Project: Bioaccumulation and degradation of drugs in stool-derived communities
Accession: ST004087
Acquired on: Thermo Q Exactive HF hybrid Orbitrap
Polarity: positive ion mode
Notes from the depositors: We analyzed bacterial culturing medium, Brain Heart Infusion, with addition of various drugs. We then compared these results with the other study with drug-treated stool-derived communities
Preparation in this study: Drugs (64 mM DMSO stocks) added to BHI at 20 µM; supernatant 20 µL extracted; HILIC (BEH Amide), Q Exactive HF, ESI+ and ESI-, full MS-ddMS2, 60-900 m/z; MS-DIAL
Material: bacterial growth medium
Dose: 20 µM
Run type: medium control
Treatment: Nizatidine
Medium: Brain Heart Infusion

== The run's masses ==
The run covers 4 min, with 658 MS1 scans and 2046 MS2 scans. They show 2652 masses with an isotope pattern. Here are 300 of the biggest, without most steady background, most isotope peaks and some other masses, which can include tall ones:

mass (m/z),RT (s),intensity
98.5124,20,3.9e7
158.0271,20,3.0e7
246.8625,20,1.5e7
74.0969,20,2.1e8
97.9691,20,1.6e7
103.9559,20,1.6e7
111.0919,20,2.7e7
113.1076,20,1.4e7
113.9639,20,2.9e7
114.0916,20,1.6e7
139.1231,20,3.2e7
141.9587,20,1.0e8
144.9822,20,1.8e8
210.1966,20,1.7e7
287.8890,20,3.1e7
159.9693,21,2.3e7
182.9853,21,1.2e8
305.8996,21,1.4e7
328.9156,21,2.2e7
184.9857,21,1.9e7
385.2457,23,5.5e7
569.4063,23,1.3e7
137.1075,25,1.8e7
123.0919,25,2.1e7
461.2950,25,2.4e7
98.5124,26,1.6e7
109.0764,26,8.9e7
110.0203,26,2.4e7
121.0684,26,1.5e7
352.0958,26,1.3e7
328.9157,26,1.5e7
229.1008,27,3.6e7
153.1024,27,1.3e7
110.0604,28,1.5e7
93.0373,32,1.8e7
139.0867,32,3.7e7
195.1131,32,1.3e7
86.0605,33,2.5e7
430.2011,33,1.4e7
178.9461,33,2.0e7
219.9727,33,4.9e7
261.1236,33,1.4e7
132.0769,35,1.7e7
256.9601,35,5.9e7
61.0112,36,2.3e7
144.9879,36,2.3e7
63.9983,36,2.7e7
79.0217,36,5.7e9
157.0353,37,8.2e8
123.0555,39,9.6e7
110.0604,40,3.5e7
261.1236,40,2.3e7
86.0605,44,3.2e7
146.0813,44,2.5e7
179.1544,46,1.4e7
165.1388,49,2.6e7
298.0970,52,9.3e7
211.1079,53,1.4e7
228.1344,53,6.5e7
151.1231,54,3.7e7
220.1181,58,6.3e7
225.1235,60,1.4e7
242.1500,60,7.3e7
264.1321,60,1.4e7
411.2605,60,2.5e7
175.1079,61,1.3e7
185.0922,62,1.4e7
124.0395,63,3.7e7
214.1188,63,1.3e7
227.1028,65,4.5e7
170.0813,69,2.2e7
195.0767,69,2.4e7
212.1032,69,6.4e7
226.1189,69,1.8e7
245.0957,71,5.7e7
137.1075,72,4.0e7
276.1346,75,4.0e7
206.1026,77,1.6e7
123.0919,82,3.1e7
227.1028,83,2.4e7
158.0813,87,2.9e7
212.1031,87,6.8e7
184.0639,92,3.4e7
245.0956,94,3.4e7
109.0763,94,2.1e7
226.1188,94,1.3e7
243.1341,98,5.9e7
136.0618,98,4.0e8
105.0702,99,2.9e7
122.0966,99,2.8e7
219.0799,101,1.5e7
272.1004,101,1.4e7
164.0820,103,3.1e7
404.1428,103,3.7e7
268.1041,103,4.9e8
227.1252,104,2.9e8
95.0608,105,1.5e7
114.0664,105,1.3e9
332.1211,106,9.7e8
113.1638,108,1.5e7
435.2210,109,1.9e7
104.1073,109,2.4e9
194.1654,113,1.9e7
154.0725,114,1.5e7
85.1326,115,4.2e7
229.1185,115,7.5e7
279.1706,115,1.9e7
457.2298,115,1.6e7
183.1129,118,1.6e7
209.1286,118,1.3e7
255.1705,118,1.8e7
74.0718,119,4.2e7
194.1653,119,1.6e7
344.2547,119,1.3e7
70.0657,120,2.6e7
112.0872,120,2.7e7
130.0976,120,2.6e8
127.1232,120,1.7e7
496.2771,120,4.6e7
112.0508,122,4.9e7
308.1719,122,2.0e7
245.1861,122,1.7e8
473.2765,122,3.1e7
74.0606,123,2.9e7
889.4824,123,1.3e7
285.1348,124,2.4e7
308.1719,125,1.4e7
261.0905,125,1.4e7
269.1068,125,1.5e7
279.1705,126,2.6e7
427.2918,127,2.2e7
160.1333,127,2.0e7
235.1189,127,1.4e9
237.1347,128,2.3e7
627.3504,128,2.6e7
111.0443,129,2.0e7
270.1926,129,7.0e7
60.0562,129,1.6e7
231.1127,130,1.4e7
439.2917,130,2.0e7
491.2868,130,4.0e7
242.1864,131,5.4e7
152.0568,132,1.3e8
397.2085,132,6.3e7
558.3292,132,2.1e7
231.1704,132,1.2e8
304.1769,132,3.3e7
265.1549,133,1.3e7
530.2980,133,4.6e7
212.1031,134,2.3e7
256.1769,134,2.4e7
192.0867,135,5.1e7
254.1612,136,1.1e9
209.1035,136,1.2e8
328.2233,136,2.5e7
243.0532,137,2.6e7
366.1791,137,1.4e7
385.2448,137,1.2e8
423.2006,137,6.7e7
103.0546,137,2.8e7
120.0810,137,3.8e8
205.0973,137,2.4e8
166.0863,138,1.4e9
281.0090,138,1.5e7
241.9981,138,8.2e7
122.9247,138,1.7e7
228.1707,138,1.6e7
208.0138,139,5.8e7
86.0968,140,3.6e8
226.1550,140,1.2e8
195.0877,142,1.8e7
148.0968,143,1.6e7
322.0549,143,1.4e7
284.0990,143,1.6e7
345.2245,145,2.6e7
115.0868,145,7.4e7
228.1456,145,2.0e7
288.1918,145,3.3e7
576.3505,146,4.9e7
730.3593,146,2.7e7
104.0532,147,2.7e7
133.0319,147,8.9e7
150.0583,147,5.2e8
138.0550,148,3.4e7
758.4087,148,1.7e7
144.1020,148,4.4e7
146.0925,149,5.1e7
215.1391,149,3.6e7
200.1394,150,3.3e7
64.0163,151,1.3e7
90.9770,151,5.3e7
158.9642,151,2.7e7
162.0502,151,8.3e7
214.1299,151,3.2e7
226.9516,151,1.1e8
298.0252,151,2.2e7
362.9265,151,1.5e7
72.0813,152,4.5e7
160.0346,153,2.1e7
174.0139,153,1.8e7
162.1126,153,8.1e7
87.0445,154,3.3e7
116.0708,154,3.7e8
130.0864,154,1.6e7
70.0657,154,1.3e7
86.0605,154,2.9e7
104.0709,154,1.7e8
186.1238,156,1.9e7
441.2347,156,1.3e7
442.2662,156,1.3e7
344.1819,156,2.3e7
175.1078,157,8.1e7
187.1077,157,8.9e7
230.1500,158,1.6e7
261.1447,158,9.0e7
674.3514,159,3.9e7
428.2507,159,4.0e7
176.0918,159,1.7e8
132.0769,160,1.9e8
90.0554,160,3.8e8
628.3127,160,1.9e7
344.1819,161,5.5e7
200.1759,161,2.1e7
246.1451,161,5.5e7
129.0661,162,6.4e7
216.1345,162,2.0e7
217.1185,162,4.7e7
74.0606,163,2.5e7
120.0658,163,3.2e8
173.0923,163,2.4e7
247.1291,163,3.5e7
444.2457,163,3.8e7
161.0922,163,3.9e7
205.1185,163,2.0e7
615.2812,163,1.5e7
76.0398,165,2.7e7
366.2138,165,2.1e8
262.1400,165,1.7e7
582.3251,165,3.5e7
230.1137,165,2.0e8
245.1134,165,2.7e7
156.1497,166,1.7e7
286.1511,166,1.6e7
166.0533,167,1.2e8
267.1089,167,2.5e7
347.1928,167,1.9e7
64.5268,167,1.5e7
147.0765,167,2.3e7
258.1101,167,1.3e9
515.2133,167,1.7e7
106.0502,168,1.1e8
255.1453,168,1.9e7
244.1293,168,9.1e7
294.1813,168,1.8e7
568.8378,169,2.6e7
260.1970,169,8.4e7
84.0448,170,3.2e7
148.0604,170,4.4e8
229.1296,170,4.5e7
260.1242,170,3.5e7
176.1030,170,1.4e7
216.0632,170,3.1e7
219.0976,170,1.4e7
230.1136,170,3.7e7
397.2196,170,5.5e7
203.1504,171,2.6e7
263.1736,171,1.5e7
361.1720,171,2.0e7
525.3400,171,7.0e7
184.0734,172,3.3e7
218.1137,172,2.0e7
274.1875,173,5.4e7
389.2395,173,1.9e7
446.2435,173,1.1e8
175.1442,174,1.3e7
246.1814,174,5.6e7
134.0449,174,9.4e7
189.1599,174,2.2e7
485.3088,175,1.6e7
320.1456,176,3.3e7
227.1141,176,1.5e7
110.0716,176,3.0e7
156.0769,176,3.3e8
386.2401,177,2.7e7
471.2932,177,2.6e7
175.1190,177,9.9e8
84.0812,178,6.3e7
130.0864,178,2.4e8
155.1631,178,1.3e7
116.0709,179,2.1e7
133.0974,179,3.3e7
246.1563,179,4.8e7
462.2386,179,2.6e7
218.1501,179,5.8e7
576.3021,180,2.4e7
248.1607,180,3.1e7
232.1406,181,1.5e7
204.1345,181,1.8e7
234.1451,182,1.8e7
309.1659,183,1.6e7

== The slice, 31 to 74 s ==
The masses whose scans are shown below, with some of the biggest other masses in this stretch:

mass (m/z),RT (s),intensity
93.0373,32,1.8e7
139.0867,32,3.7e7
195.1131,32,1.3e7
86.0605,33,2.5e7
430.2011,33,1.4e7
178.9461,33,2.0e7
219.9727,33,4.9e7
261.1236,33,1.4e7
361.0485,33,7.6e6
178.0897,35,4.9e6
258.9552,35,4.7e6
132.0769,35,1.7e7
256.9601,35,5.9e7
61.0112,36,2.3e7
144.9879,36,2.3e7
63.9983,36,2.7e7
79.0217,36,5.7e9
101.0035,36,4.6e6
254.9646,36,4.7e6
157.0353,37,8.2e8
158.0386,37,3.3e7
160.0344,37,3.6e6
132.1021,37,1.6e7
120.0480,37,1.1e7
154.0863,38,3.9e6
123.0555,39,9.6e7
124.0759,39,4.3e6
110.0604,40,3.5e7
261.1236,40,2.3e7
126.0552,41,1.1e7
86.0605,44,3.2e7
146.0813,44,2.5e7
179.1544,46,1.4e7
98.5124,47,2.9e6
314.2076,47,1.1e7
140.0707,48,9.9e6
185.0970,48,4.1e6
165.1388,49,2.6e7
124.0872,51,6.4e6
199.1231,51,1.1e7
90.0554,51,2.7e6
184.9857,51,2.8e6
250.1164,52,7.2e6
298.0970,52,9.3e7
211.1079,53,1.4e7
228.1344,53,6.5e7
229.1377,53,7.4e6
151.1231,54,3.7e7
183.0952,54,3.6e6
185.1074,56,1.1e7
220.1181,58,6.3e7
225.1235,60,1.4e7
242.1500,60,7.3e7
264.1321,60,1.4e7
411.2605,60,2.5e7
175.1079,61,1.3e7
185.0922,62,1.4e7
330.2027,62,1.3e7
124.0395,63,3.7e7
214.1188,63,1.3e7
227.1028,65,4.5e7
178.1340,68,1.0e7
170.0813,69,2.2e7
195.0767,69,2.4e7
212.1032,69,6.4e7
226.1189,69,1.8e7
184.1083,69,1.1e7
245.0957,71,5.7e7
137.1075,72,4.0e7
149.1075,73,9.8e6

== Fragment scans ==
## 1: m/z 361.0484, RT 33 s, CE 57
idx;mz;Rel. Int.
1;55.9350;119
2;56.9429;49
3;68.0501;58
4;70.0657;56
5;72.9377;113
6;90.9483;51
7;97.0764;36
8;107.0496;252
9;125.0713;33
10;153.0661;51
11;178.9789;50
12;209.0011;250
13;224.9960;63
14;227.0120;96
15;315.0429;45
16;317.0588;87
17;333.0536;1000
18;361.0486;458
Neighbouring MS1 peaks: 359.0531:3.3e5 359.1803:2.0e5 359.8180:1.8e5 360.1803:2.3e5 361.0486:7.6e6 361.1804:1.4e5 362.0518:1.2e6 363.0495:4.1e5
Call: Likely iron adduct ion: FeC15H17N2O5+.

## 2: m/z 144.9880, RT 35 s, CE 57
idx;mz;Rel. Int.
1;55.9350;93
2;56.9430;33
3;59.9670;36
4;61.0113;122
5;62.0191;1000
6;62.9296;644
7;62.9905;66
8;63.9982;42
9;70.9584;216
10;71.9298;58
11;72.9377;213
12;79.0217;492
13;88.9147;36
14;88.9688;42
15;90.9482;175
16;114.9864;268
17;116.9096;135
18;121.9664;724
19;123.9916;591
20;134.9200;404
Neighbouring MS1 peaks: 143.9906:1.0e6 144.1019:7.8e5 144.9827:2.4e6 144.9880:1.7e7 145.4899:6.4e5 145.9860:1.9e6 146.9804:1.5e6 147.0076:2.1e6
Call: Reads as inorganic or metal-containing ion.

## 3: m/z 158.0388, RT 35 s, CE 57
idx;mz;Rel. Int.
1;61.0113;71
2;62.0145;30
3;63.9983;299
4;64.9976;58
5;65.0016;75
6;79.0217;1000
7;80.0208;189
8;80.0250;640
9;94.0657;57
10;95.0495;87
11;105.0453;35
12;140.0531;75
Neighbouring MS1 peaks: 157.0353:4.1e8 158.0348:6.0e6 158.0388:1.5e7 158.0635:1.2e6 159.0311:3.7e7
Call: Composition C4H13O2S2+; not identified further. The selected precursor is its M+1 isotope peak.

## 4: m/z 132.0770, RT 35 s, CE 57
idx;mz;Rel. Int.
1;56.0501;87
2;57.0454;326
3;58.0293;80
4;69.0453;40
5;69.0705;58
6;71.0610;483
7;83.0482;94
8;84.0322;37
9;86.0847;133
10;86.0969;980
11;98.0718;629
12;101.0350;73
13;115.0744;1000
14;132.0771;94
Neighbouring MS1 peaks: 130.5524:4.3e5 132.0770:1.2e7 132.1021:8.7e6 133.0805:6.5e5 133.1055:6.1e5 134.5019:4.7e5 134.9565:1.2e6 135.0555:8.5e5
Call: Tentative composition C4H10N3O2+.
Annotated peaks:
  56.0501 C3H6N+ (CH4N2O2 lost)
  57.0454 C2H5N2+ (C2H5NO2 lost)
  58.0293 C2H4NO+ (C2H6N2O lost)
  69.0453 C3H5N2+ (CH5NO2 lost)
  71.0610 C3H7N2+ (CH3NO2 lost)
  101.0350 C3H5N2O2+ (CH5N lost)
  132.0771 precursor

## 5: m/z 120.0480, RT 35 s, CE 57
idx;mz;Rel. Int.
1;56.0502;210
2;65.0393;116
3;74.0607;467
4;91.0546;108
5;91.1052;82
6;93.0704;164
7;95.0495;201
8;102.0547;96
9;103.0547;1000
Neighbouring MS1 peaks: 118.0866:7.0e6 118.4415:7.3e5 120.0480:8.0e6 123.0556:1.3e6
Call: Composition C4H10NOS+; not identified further. Another ion of the same compound would help confirm this.

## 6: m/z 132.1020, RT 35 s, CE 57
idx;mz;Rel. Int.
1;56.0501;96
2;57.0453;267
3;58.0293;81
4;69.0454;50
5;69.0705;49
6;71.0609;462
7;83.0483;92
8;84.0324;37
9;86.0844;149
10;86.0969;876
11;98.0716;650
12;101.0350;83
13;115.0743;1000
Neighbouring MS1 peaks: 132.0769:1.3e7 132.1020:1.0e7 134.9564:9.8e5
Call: Composition C6H14NO2+; not identified further. The spectrum may be mixed.

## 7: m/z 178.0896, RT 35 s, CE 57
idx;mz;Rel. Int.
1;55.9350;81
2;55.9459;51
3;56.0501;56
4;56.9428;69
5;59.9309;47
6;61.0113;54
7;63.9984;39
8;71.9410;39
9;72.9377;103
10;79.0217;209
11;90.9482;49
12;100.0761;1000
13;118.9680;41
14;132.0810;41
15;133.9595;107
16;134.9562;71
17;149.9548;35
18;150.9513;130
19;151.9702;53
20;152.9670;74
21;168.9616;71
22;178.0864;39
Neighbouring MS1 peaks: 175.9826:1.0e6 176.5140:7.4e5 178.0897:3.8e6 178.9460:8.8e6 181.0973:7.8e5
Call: Likely formula C7H15NO2S ([M+H]+, ion C7H16NO2S+). This scan alone may not settle the call.
Annotated peaks:
  56.0501 C3H6N+
  61.0113 C2H5S+
  79.0217 C2H7OS+ (C5H9NO lost)
  100.0761 C5H10NO+ (C2H6OS lost)

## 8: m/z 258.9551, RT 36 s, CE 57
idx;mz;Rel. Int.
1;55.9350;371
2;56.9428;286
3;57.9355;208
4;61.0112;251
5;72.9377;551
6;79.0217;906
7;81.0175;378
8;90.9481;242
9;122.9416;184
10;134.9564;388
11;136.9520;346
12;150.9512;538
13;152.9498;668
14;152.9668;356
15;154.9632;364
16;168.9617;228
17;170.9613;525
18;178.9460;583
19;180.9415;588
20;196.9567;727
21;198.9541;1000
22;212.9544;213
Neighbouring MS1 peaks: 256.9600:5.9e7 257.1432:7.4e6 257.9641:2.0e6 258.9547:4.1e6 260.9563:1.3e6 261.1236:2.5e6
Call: Reads as inorganic or metal-containing ion.

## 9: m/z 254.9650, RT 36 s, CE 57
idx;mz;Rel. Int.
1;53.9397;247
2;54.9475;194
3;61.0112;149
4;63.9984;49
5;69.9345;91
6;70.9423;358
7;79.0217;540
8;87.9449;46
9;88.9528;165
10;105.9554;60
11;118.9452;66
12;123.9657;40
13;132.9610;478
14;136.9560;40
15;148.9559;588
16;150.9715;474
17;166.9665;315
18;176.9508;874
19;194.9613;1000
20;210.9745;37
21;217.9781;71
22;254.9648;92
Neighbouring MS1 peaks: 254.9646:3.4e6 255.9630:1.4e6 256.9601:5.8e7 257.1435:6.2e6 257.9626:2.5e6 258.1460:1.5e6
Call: Reads as inorganic or metal-containing ion.

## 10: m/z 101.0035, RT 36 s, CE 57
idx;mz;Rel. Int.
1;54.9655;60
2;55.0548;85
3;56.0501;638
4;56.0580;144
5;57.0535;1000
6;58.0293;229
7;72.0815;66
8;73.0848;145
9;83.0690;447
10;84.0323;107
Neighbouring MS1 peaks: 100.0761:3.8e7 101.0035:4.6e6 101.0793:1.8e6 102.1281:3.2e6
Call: Formula: undetermined. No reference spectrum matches.

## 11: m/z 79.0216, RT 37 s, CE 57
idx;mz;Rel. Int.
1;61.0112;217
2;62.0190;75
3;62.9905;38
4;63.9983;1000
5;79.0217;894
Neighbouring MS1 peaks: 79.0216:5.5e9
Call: Best structure, with high confidence: Dimethyl sulfoxide, C[S+](C)[O-] (C2H6OS, [M+H]+).
Chance of each structure for C2H6OS [M+H]+:
  Dimethyl sulfoxide, C[S+](C)[O-] 0.90
  none of these 0.10
Annotated peaks:
  61.0112 C2H5S+ (H2O lost)
  79.0217 precursor

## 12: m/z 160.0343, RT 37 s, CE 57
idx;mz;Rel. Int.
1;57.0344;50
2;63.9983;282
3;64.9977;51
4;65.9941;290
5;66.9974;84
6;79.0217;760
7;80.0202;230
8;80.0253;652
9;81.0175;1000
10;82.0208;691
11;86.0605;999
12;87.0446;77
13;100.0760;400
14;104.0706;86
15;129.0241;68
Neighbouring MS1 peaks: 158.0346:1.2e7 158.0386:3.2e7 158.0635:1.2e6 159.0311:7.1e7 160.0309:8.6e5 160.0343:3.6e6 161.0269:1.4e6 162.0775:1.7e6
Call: Formula: undetermined. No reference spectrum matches.

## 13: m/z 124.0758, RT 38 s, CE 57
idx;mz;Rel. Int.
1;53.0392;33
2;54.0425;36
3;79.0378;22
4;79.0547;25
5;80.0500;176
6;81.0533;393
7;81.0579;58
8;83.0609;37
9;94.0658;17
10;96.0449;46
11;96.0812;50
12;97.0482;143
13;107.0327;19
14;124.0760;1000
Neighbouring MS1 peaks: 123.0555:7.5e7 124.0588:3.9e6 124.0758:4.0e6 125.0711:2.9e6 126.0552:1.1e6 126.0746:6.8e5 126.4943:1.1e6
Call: Likely formula C7H9NO ([M+H]+, ion C7H10NO+).

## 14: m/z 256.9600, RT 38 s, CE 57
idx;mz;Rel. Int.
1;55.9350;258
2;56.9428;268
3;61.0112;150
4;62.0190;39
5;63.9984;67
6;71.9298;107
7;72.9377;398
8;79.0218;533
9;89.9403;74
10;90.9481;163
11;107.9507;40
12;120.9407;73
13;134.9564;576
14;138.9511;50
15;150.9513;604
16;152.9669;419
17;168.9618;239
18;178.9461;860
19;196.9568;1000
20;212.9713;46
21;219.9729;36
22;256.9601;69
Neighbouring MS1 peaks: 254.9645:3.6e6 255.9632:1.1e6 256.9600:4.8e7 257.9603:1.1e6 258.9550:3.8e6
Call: Reads as inorganic or metal-containing ion.

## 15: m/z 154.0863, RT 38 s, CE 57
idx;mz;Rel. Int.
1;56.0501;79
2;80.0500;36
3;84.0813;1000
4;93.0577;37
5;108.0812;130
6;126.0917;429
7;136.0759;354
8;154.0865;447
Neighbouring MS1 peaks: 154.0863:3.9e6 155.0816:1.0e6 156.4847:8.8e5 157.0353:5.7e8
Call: Likely formula C8H11NO2 ([M+H]+, ion C8H12NO2+).
Annotated peaks:
  56.0501 C3H6N+ (C5H6O2 lost)
  84.0813 C5H10N+ (C3H2O2 lost)
  108.0812 C7H10N+ (CH2O2 lost)
  126.0917 C7H12NO+ (CO lost)
  136.0759 C8H10NO+ (H2O lost)
  154.0865 precursor

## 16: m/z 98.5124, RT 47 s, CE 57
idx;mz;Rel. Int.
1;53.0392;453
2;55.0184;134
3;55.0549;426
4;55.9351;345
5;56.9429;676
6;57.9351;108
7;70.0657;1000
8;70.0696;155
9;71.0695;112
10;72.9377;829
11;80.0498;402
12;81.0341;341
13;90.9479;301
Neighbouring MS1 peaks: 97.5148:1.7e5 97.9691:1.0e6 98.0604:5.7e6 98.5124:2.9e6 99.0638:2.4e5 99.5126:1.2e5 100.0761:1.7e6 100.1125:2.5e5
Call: Formula: undetermined. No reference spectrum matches. The spectrum may be mixed.

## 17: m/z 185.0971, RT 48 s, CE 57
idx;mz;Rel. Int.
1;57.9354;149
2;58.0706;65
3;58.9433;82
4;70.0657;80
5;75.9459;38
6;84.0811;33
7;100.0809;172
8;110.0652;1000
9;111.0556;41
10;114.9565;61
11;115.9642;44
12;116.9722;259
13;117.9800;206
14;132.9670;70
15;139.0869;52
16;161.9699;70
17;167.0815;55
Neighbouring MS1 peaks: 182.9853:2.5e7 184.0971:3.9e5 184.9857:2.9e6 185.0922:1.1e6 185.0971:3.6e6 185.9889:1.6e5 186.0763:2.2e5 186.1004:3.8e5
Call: Mass differences fit C2H5NO2 to 110.0652. Formula: undetermined. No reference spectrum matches. The spectrum may be mixed.

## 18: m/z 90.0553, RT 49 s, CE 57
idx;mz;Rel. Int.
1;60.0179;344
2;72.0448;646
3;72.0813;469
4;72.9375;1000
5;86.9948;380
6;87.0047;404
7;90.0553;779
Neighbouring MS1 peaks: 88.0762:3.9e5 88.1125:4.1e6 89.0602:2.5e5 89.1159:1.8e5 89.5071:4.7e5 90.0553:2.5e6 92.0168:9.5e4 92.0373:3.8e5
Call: Likely formula C3H7NO2 ([M+H]+, ion C3H8NO2+). Some main peaks are unassigned, so the spectrum may be mixed.

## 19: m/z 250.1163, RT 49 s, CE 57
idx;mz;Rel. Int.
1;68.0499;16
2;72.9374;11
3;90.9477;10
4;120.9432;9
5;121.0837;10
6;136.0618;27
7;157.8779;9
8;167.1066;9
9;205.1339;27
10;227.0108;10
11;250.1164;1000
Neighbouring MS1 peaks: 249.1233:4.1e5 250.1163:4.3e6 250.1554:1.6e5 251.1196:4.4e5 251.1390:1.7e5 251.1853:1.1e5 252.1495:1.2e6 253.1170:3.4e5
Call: Composition C10H17N3NaO3+; not identified further. Another ion of the same compound would help confirm this.

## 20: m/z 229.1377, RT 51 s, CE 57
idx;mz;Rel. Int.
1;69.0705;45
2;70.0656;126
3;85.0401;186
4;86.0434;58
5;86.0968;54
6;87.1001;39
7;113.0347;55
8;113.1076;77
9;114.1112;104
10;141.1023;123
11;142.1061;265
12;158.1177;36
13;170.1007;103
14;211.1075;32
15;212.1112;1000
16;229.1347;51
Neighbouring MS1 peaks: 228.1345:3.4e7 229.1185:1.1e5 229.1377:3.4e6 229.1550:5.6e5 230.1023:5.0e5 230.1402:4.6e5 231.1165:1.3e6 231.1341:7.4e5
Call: Composition C10H18N3O3+; not identified further. The selected precursor is its M+1 isotope peak.

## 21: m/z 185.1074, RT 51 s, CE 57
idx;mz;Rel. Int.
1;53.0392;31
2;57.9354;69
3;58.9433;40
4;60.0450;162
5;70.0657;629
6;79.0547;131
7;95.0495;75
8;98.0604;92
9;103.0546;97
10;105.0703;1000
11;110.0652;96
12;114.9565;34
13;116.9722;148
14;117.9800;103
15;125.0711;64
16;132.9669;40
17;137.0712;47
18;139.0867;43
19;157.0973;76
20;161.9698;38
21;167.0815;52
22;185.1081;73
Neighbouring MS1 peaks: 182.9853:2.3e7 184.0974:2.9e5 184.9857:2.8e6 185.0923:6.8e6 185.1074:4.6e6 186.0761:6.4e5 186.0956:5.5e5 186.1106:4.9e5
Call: Tentatively 1-[(3-methylphenyl)methyl]pyrazin-1-ium, Cc1cccc(C[n+]2ccncc2)c1 or a related isomer (C12H13N2, [M]+). The spectrum may be mixed.
Chance of each structure for C12H13N2 [M]+:
  1-[(3-methylphenyl)methyl]pyrazin-1-ium, Cc1cccc(C[n+]2ccncc2)c1 0.43
  1-[(4-methylphenyl)methyl]pyrazin-1-ium, Cc1ccc(C[n+]2ccncc2)cc1 0.14
  1-[(2-methylphenyl)methyl]pyrazin-1-ium, Cc1ccccc1C[n+]1ccncc1 0.07
  1-(2-phenylethyl)pyrazin-1-ium, c1ccc(CC[n+]2ccncc2)cc1 0.04
  none of these 0.32
Annotated peaks:
  70.0657 C4H8N+
  79.0547 C6H7+
  103.0546 C8H7+ (C4H6N2 lost)
  105.0703 C8H9+ (C4H4N2 lost)
  185.1081 precursor

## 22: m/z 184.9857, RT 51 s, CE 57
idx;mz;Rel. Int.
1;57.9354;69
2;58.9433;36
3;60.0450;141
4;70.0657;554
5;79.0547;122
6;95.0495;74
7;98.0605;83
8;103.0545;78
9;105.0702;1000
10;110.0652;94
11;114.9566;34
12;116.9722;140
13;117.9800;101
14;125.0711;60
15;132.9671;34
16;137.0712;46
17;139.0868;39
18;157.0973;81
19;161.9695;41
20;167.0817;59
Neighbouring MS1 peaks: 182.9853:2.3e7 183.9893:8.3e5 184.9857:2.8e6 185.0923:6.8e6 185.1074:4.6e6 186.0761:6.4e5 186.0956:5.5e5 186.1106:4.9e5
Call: Reads as inorganic or metal-containing ion. This scan alone may not settle the call. The spectrum may be mixed.

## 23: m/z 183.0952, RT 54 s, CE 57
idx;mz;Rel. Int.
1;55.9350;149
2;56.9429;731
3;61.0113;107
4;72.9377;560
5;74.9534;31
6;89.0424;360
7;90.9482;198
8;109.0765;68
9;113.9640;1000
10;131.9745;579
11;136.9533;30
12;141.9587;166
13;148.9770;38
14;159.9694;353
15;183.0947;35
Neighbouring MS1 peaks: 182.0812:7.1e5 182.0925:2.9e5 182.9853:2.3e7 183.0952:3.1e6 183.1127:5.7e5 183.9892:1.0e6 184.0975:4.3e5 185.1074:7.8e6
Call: Reads as inorganic or metal-containing ion. The spectrum may be mixed.

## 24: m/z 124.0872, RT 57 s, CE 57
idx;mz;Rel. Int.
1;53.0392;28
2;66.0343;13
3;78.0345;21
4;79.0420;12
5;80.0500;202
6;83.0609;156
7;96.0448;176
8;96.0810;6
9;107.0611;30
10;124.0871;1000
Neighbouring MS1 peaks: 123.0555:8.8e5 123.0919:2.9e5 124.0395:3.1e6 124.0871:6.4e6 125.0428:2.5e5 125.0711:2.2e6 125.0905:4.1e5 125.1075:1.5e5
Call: Composition C6H10N3+; not identified further.
Annotated peaks:
  53.0392 C4H5+ (C2H5N3 lost)
  66.0343 C4H4N+ (C2H6N2 lost)
  78.0345 C5H4N+ (CH6N2 lost)
  80.0500 C5H6N+ (CH4N2 lost)
  83.0609 C4H7N2+ (C2H3N lost)
  107.0611 C6H7N2+ (NH3 lost)
  124.0871 precursor

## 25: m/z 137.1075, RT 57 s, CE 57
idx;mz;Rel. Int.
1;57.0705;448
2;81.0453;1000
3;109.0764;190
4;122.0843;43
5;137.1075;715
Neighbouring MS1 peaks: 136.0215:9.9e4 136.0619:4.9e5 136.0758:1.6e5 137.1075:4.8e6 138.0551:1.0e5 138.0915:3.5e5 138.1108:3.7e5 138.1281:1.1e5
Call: Composition C8H13N2+; not identified further.
Chance of each structure for C8H12N2 [M+H]+:
  2-tert-butylpyrazine, CC(C)(C)c1cnccn1 0.07
  3-tert-butylpyridazine, CC(C)(C)c1cccnn1 0.05
  none of these 0.88
Annotated peaks:
  57.0705 C4H9+ (C4H4N2 lost)
  81.0453 C4H5N2+ (C4H8 lost)
  109.0764 C6H9N2+ (C2H4 lost)
  137.1075 precursor

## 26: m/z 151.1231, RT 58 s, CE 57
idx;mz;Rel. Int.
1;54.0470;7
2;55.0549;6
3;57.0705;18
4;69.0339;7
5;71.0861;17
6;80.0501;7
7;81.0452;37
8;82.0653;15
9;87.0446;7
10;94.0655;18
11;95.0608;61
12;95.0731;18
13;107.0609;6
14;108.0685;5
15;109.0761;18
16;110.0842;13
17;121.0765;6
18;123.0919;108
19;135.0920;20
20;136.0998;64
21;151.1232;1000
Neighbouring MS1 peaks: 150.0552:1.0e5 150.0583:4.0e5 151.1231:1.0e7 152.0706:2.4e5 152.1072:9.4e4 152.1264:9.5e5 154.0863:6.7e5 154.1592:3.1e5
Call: Composition C9H15N2+; not identified further.
Chance of each structure for C9H14N2 [M+H]+:
  2,5-diethyl-3-methylpyrazine, CCc1cnc(CC)c(C)n1 0.18
  Diethylmethyl pyrazine, CCc1ncc(C)nc1CC 0.10
  3,5-diethyl-2-methylpyrazine, CCc1cnc(C)c(CC)n1 0.07
  2-ethyl-3,5,6-trimethylpyrazine, CCc1nc(C)c(C)nc1C 0.04
  none of these 0.61
Annotated peaks:
  55.0549 C4H7+ (C5H8N2 lost)
  57.0705 C4H9+ (C5H6N2 lost)
  71.0861 C5H11+ (C4H4N2 lost)
  80.0501 C5H6N+ (C4H9N lost)
  81.0452 C4H5N2+ (C5H10 lost)
  82.0653 C5H8N+ (C4H7N lost)
  94.0655 C6H8N+ (C3H7N lost)
  95.0608 C5H7N2+ (C4H8 lost)
  107.0609 C6H7N2+ (C3H8 lost)
  109.0761 C6H9N2+ (C3H6 lost)
  121.0765 C7H9N2+ (C2H6 lost)
  123.0919 C7H11N2+ (C2H4 lost)
  135.0920 C8H11N2+ (CH4 lost)
  136.0998 C8H12N2+•
  151.1232 precursor

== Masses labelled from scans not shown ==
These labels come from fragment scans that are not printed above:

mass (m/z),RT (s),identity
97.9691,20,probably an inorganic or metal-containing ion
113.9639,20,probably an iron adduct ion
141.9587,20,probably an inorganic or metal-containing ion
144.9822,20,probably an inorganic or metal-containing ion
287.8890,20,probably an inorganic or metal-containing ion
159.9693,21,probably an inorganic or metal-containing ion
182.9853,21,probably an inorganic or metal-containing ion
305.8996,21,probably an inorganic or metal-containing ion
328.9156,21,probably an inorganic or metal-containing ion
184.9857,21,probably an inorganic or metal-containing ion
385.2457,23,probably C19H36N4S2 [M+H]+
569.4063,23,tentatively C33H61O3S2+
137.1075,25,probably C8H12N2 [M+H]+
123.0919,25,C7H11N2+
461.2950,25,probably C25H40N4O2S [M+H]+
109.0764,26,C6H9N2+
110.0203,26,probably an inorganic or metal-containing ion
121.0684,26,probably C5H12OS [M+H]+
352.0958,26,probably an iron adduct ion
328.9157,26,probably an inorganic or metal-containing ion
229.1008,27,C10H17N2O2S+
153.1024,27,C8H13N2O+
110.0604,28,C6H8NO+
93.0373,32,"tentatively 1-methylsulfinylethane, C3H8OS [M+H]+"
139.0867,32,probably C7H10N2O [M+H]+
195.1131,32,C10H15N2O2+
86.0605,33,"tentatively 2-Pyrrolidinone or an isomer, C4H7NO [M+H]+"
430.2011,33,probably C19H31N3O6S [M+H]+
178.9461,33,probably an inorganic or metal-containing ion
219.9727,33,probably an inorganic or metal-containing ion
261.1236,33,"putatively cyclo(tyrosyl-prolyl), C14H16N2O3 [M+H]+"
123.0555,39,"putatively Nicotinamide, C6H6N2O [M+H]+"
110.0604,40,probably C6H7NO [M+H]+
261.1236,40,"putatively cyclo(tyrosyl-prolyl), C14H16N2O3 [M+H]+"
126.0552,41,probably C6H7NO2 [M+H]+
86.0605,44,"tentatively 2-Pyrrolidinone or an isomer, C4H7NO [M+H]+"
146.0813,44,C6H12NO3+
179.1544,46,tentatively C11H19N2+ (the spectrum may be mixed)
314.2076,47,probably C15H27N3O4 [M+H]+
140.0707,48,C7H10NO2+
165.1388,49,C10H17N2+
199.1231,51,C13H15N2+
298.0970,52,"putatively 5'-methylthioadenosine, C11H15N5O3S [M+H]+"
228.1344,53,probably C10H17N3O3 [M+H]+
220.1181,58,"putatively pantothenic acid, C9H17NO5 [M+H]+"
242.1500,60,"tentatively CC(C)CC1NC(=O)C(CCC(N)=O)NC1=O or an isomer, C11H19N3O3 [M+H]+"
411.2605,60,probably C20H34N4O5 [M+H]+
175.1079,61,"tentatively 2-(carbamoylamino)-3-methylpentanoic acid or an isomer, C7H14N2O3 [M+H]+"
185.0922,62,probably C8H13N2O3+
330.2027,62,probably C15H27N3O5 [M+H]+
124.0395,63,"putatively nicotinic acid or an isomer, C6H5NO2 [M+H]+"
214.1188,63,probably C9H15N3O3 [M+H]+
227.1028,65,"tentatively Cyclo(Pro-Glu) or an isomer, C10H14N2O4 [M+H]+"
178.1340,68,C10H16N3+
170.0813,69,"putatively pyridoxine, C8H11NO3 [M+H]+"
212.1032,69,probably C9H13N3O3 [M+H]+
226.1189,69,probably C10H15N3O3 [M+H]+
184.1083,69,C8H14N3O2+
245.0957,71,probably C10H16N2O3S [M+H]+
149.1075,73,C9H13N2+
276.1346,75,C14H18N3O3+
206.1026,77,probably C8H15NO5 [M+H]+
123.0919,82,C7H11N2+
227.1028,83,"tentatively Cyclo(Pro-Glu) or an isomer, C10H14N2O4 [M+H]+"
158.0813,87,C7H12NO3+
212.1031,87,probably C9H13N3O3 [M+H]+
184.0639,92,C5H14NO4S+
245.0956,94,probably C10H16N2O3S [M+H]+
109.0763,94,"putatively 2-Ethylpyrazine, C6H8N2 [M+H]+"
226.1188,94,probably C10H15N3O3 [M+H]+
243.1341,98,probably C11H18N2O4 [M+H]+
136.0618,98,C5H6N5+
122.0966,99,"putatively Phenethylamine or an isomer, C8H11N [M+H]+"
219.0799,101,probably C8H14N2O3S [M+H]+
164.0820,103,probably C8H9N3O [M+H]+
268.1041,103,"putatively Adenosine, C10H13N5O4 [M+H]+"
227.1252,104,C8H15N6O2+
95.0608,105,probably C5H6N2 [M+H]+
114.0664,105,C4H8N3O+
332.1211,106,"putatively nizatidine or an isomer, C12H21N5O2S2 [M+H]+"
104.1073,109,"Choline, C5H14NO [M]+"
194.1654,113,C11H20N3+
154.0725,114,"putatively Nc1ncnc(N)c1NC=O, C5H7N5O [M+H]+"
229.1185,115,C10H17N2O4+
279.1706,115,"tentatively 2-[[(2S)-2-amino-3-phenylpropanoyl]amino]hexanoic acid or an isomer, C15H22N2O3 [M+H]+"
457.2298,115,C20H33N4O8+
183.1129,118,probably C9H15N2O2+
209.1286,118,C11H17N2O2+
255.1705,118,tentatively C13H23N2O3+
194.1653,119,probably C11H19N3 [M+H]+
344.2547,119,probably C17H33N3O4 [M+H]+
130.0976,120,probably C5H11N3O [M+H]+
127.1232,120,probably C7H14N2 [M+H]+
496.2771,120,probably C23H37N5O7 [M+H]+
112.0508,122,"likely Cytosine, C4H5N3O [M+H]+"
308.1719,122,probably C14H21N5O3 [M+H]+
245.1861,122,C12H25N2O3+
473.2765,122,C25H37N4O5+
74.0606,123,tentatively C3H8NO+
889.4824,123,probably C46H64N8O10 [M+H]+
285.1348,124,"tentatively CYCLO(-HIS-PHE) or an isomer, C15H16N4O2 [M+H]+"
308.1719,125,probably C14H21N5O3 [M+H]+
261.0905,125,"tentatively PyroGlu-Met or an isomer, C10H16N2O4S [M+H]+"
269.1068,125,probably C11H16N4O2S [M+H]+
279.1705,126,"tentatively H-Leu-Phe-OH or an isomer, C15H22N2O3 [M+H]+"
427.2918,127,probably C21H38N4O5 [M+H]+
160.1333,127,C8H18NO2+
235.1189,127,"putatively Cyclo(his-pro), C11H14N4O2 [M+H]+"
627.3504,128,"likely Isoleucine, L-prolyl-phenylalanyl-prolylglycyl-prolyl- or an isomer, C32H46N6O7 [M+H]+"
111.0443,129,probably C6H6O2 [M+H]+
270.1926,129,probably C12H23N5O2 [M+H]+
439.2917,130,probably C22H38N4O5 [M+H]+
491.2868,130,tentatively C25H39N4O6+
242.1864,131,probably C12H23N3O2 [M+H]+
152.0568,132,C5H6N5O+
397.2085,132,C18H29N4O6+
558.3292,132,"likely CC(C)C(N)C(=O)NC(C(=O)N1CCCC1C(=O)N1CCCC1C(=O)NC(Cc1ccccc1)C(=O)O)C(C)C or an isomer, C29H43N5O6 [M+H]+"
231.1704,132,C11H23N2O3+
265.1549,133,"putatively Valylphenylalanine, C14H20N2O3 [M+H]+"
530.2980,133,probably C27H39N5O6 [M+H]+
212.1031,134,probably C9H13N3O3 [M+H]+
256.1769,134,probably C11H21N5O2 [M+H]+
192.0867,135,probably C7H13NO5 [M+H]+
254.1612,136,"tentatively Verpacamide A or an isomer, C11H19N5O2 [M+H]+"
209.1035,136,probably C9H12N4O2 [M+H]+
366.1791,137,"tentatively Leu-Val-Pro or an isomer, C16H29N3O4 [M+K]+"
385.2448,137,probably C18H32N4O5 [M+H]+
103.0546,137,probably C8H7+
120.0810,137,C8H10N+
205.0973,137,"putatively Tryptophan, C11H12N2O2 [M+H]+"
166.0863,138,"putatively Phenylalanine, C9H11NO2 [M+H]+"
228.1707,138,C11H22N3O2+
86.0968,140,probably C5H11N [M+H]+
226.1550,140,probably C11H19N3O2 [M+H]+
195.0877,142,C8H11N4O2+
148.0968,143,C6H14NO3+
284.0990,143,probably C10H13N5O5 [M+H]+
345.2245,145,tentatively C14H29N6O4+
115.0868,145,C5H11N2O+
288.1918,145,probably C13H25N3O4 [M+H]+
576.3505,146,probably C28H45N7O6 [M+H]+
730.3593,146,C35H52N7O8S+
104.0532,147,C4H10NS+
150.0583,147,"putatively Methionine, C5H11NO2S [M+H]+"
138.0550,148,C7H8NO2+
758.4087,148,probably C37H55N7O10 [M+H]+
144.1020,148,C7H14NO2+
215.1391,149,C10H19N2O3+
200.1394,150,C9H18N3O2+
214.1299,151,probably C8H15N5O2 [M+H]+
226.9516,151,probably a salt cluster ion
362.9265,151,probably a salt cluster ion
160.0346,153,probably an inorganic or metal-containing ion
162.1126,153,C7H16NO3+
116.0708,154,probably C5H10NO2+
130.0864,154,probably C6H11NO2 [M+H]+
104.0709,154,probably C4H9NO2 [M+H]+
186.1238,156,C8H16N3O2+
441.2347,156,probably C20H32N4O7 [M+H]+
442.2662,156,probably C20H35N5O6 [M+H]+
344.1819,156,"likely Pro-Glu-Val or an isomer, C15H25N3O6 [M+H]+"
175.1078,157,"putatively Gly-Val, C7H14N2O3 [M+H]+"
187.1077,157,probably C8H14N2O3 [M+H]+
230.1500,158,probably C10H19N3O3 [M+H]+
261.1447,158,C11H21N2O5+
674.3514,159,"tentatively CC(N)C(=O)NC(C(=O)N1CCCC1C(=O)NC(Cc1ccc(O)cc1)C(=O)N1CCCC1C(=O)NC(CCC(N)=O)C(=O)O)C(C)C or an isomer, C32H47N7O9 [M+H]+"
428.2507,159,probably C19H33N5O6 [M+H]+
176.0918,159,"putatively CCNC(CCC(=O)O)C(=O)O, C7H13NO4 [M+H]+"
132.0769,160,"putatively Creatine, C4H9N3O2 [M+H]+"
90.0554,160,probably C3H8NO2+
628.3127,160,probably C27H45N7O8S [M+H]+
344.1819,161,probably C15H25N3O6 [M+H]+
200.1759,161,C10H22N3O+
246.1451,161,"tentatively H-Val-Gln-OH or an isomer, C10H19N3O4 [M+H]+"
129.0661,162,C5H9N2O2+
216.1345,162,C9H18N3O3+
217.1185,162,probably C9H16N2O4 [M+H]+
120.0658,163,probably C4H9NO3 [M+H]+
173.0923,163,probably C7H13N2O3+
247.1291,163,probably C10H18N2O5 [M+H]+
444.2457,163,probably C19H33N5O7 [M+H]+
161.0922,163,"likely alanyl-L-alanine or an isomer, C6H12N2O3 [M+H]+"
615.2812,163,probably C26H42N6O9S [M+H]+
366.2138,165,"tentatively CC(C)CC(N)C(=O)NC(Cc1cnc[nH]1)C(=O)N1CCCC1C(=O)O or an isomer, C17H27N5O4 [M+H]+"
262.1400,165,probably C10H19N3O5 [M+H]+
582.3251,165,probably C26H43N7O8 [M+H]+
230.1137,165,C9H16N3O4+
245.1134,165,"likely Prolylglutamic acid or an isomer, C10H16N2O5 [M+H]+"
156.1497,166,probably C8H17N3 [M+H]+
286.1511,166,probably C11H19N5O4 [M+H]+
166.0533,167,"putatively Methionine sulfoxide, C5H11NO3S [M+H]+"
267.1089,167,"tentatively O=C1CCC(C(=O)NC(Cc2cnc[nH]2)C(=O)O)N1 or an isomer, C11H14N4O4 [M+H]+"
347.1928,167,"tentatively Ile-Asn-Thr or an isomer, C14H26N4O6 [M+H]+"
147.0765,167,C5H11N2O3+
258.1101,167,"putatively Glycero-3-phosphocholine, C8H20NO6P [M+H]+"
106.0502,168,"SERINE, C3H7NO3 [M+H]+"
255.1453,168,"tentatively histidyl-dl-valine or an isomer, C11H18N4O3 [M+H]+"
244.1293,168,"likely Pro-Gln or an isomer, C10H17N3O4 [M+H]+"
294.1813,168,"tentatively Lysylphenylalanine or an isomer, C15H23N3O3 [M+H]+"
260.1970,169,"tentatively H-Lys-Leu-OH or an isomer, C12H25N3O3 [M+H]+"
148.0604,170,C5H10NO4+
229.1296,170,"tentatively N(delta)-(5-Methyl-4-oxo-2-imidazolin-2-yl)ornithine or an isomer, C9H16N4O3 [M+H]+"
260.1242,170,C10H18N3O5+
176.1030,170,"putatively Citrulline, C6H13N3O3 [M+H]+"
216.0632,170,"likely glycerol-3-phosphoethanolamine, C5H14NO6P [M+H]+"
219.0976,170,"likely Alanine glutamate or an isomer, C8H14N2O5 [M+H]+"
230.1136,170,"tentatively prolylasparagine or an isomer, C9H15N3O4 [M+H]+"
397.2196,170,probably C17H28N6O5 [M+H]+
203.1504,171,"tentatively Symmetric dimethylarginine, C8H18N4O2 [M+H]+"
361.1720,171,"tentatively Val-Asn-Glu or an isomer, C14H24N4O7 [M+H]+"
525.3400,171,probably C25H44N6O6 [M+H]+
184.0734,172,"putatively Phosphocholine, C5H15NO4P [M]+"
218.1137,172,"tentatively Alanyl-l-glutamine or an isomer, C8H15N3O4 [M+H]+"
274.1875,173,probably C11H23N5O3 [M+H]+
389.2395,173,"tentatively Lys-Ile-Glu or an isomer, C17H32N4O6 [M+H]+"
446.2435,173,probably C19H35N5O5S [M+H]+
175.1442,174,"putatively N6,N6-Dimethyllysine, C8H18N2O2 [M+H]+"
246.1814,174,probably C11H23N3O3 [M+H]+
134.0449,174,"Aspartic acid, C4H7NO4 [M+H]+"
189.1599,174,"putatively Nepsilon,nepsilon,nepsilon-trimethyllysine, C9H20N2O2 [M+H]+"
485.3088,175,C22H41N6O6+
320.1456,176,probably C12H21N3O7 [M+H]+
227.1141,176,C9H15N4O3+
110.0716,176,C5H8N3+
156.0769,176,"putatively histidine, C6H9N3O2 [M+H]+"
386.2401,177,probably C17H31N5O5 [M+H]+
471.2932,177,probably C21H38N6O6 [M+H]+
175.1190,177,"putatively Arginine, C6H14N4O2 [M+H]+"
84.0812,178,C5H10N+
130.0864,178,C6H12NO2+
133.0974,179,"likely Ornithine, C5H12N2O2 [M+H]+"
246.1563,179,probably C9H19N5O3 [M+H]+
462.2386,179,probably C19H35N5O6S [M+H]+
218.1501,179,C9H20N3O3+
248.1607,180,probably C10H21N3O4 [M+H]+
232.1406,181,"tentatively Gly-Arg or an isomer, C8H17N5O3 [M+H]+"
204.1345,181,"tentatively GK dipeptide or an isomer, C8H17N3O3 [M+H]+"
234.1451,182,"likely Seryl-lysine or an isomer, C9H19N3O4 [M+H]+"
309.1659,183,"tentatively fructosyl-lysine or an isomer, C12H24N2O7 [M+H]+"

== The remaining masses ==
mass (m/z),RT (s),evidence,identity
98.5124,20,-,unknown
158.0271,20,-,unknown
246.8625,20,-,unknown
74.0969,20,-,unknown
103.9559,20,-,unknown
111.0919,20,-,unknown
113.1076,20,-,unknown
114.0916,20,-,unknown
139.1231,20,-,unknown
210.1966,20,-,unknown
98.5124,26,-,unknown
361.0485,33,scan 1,probably an iron adduct ion
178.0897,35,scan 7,probably C7H15NO2S [M+H]+
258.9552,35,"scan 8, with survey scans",probably an isotope peak of 256.9601
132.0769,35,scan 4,tentatively C4H10N3O2+
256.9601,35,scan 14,probably an inorganic or metal-containing ion
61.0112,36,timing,"probably [M+H-H2O]+ of the molecule that gives 79.0217 (Dimethyl sulfoxide), usually a lab contaminant"
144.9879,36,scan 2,probably an inorganic or metal-containing ion
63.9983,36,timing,"probably an in-source fragment of the molecule that gives 79.0217 (Dimethyl sulfoxide), usually a lab contaminant"
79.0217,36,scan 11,"Dimethyl sulfoxide, C2H6OS [M+H]+, usually a lab contaminant"
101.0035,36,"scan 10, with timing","probably [M+Na]+ of the molecule that gives 79.0217 (Dimethyl sulfoxide), usually a lab contaminant"
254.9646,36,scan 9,probably an inorganic or metal-containing ion
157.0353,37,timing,"probably [2M+H]+ of the molecule that gives 79.0217 (Dimethyl sulfoxide), usually a lab contaminant"
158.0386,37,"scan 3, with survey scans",probably an isotope peak of 157.0353
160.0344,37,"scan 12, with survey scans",probably an isotope peak of 157.0353
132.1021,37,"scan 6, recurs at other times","probably C6H14NO2+ (the spectrum may be mixed) (perhaps background, or a peak's tail)"
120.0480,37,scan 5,probably C4H10NOS+
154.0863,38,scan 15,probably C8H11NO2 [M+H]+
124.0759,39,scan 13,probably C7H9NO [M+H]+
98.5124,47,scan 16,unknown
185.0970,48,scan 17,unknown
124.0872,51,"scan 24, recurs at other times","C6H10N3+ (perhaps background, or a peak's tail)"
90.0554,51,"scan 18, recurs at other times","probably C3H7NO2 [M+H]+ (the spectrum may be mixed) (perhaps background, or a peak's tail)"
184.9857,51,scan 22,probably an inorganic or metal-containing ion
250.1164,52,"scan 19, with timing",probably [M+Na]+ of the molecule that gives 228.1344 (C10H17N3O3)
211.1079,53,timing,probably [M+H-NH3]+ of the molecule that gives 228.1344 (C10H17N3O3)
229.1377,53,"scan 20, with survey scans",probably an isotope peak of 228.1344
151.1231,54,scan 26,C9H15N2+
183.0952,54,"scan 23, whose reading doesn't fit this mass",unknown
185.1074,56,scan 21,"tentatively 1-[(3-methylphenyl)methyl]pyrazin-1-ium or an isomer, C12H13N2 [M]+ (the spectrum may be mixed)"
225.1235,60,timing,probably [M+H-NH3]+ of the molecule that gives 242.1500 (tentatively CC(C)CC1NC(=O)C(CCC(N)=O)NC1=O or an isomer)
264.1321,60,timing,probably [M+Na]+ of the molecule that gives 242.1500 (tentatively CC(C)CC1NC(=O)C(CCC(N)=O)NC1=O or an isomer)
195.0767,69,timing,probably [M+H-NH3]+ of the molecule that gives 212.1032 (C9H13N3O3)
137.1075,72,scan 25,C8H13N2+
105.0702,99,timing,probably [M+H-NH3]+ of the molecule that gives 122.0966 (putatively Phenethylamine or an isomer)
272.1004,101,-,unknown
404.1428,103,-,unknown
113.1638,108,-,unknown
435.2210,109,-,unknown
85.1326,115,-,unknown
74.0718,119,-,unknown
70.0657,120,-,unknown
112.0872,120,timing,probably [M+H-H2O]+ of the molecule that gives 130.0976 (C5H11N3O)
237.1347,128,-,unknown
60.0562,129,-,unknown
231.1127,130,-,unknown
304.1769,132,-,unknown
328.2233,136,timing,probably [M+H]+ of the molecule that gives 366.1791 (tentatively Leu-Val-Pro or an isomer)
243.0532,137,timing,probably [M+K]+ of the molecule that gives 205.0973 (putatively Tryptophan)
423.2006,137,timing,probably [M+K]+ of the molecule that gives 385.2448 (C18H32N4O5)
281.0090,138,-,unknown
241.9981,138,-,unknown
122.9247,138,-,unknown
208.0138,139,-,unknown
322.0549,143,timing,probably [M+K]+ of the molecule that gives 284.0990 (C10H13N5O5)
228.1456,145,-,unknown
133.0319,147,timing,probably [M+H-NH3]+ of the molecule that gives 150.0583 (putatively Methionine)
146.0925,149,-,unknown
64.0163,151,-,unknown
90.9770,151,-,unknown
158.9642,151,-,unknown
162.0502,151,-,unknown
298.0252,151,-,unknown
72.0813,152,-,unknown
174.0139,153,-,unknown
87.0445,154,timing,probably [M+H-NH3]+ of the molecule that gives 104.0709 (C4H9NO2)
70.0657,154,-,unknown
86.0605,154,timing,probably [M+H-H2O]+ of the molecule that gives 104.0709 (C4H9NO2)
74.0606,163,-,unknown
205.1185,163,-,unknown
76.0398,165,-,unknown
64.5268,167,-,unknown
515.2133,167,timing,probably [2M+H]+ of the molecule that gives 258.1101 (putatively Glycero-3-phosphocholine)
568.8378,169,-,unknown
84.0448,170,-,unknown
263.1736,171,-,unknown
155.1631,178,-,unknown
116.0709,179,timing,probably [M+H-NH3]+ of the molecule that gives 133.0974 (likely Ornithine)
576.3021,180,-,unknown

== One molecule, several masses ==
- At 36 s, 5 masses probably come from one molecule, Dimethyl sulfoxide (C2H6OS), usually a lab contaminant: 79.0217 [M+H]+, 101.0035 [M+Na]+, 61.0112 [M+H-H2O]+, 157.0353 [2M+H]+ and 63.9983 fragment.
- At 53 s, 3 masses probably come from one molecule, C10H17N3O3: 228.1344 [M+H]+, 250.1164 [M+Na]+ and 211.1079 [M+H-NH3]+.
- At 60 s, 3 masses probably come from one molecule, tentatively CC(C)CC1NC(=O)C(CCC(N)=O)NC1=O or an isomer (C11H19N3O3): 242.1500 [M+H]+, 264.1321 [M+Na]+ and 225.1235 [M+H-NH3]+.
- At 69 s, 2 masses probably come from one molecule, C9H13N3O3: 212.1032 [M+H]+ and 195.0767 [M+H-NH3]+.
- At 99 s, 2 masses probably come from one molecule, putatively Phenethylamine or an isomer (C8H11N): 122.0966 [M+H]+ and 105.0702 [M+H-NH3]+.
- At 120 s, 2 masses probably come from one molecule, C5H11N3O: 130.0976 [M+H]+ and 112.0872 [M+H-H2O]+.
- At 137 s, 2 masses probably come from one molecule, tentatively Leu-Val-Pro or an isomer (C16H29N3O4): 366.1791 [M+K]+ and 328.2233 [M+H]+.
- At 137 s, 2 masses probably come from one molecule, C18H32N4O5: 385.2448 [M+H]+ and 423.2006 [M+K]+.
- At 137 s, 2 masses probably come from one molecule, putatively Tryptophan (C11H12N2O2): 205.0973 [M+H]+ and 243.0532 [M+K]+.
- At 143 s, 2 masses probably come from one molecule, C10H13N5O5: 284.0990 [M+H]+ and 322.0549 [M+K]+.
- At 147 s, 2 masses probably come from one molecule, putatively Methionine (C5H11NO2S): 150.0583 [M+H]+ and 133.0319 [M+H-NH3]+.
- At 154 s, 3 masses probably come from one molecule, C4H9NO2: 104.0709 [M+H]+, 86.0605 [M+H-H2O]+ and 87.0445 [M+H-NH3]+.
- At 167 s, 2 masses probably come from one molecule, putatively Glycero-3-phosphocholine (C8H20NO6P): 258.1101 [M+H]+ and 515.2133 [2M+H]+.
- At 179 s, 2 masses probably come from one molecule, likely Ornithine (C5H12N2O2): 133.0974 [M+H]+ and 116.0709 [M+H-NH3]+.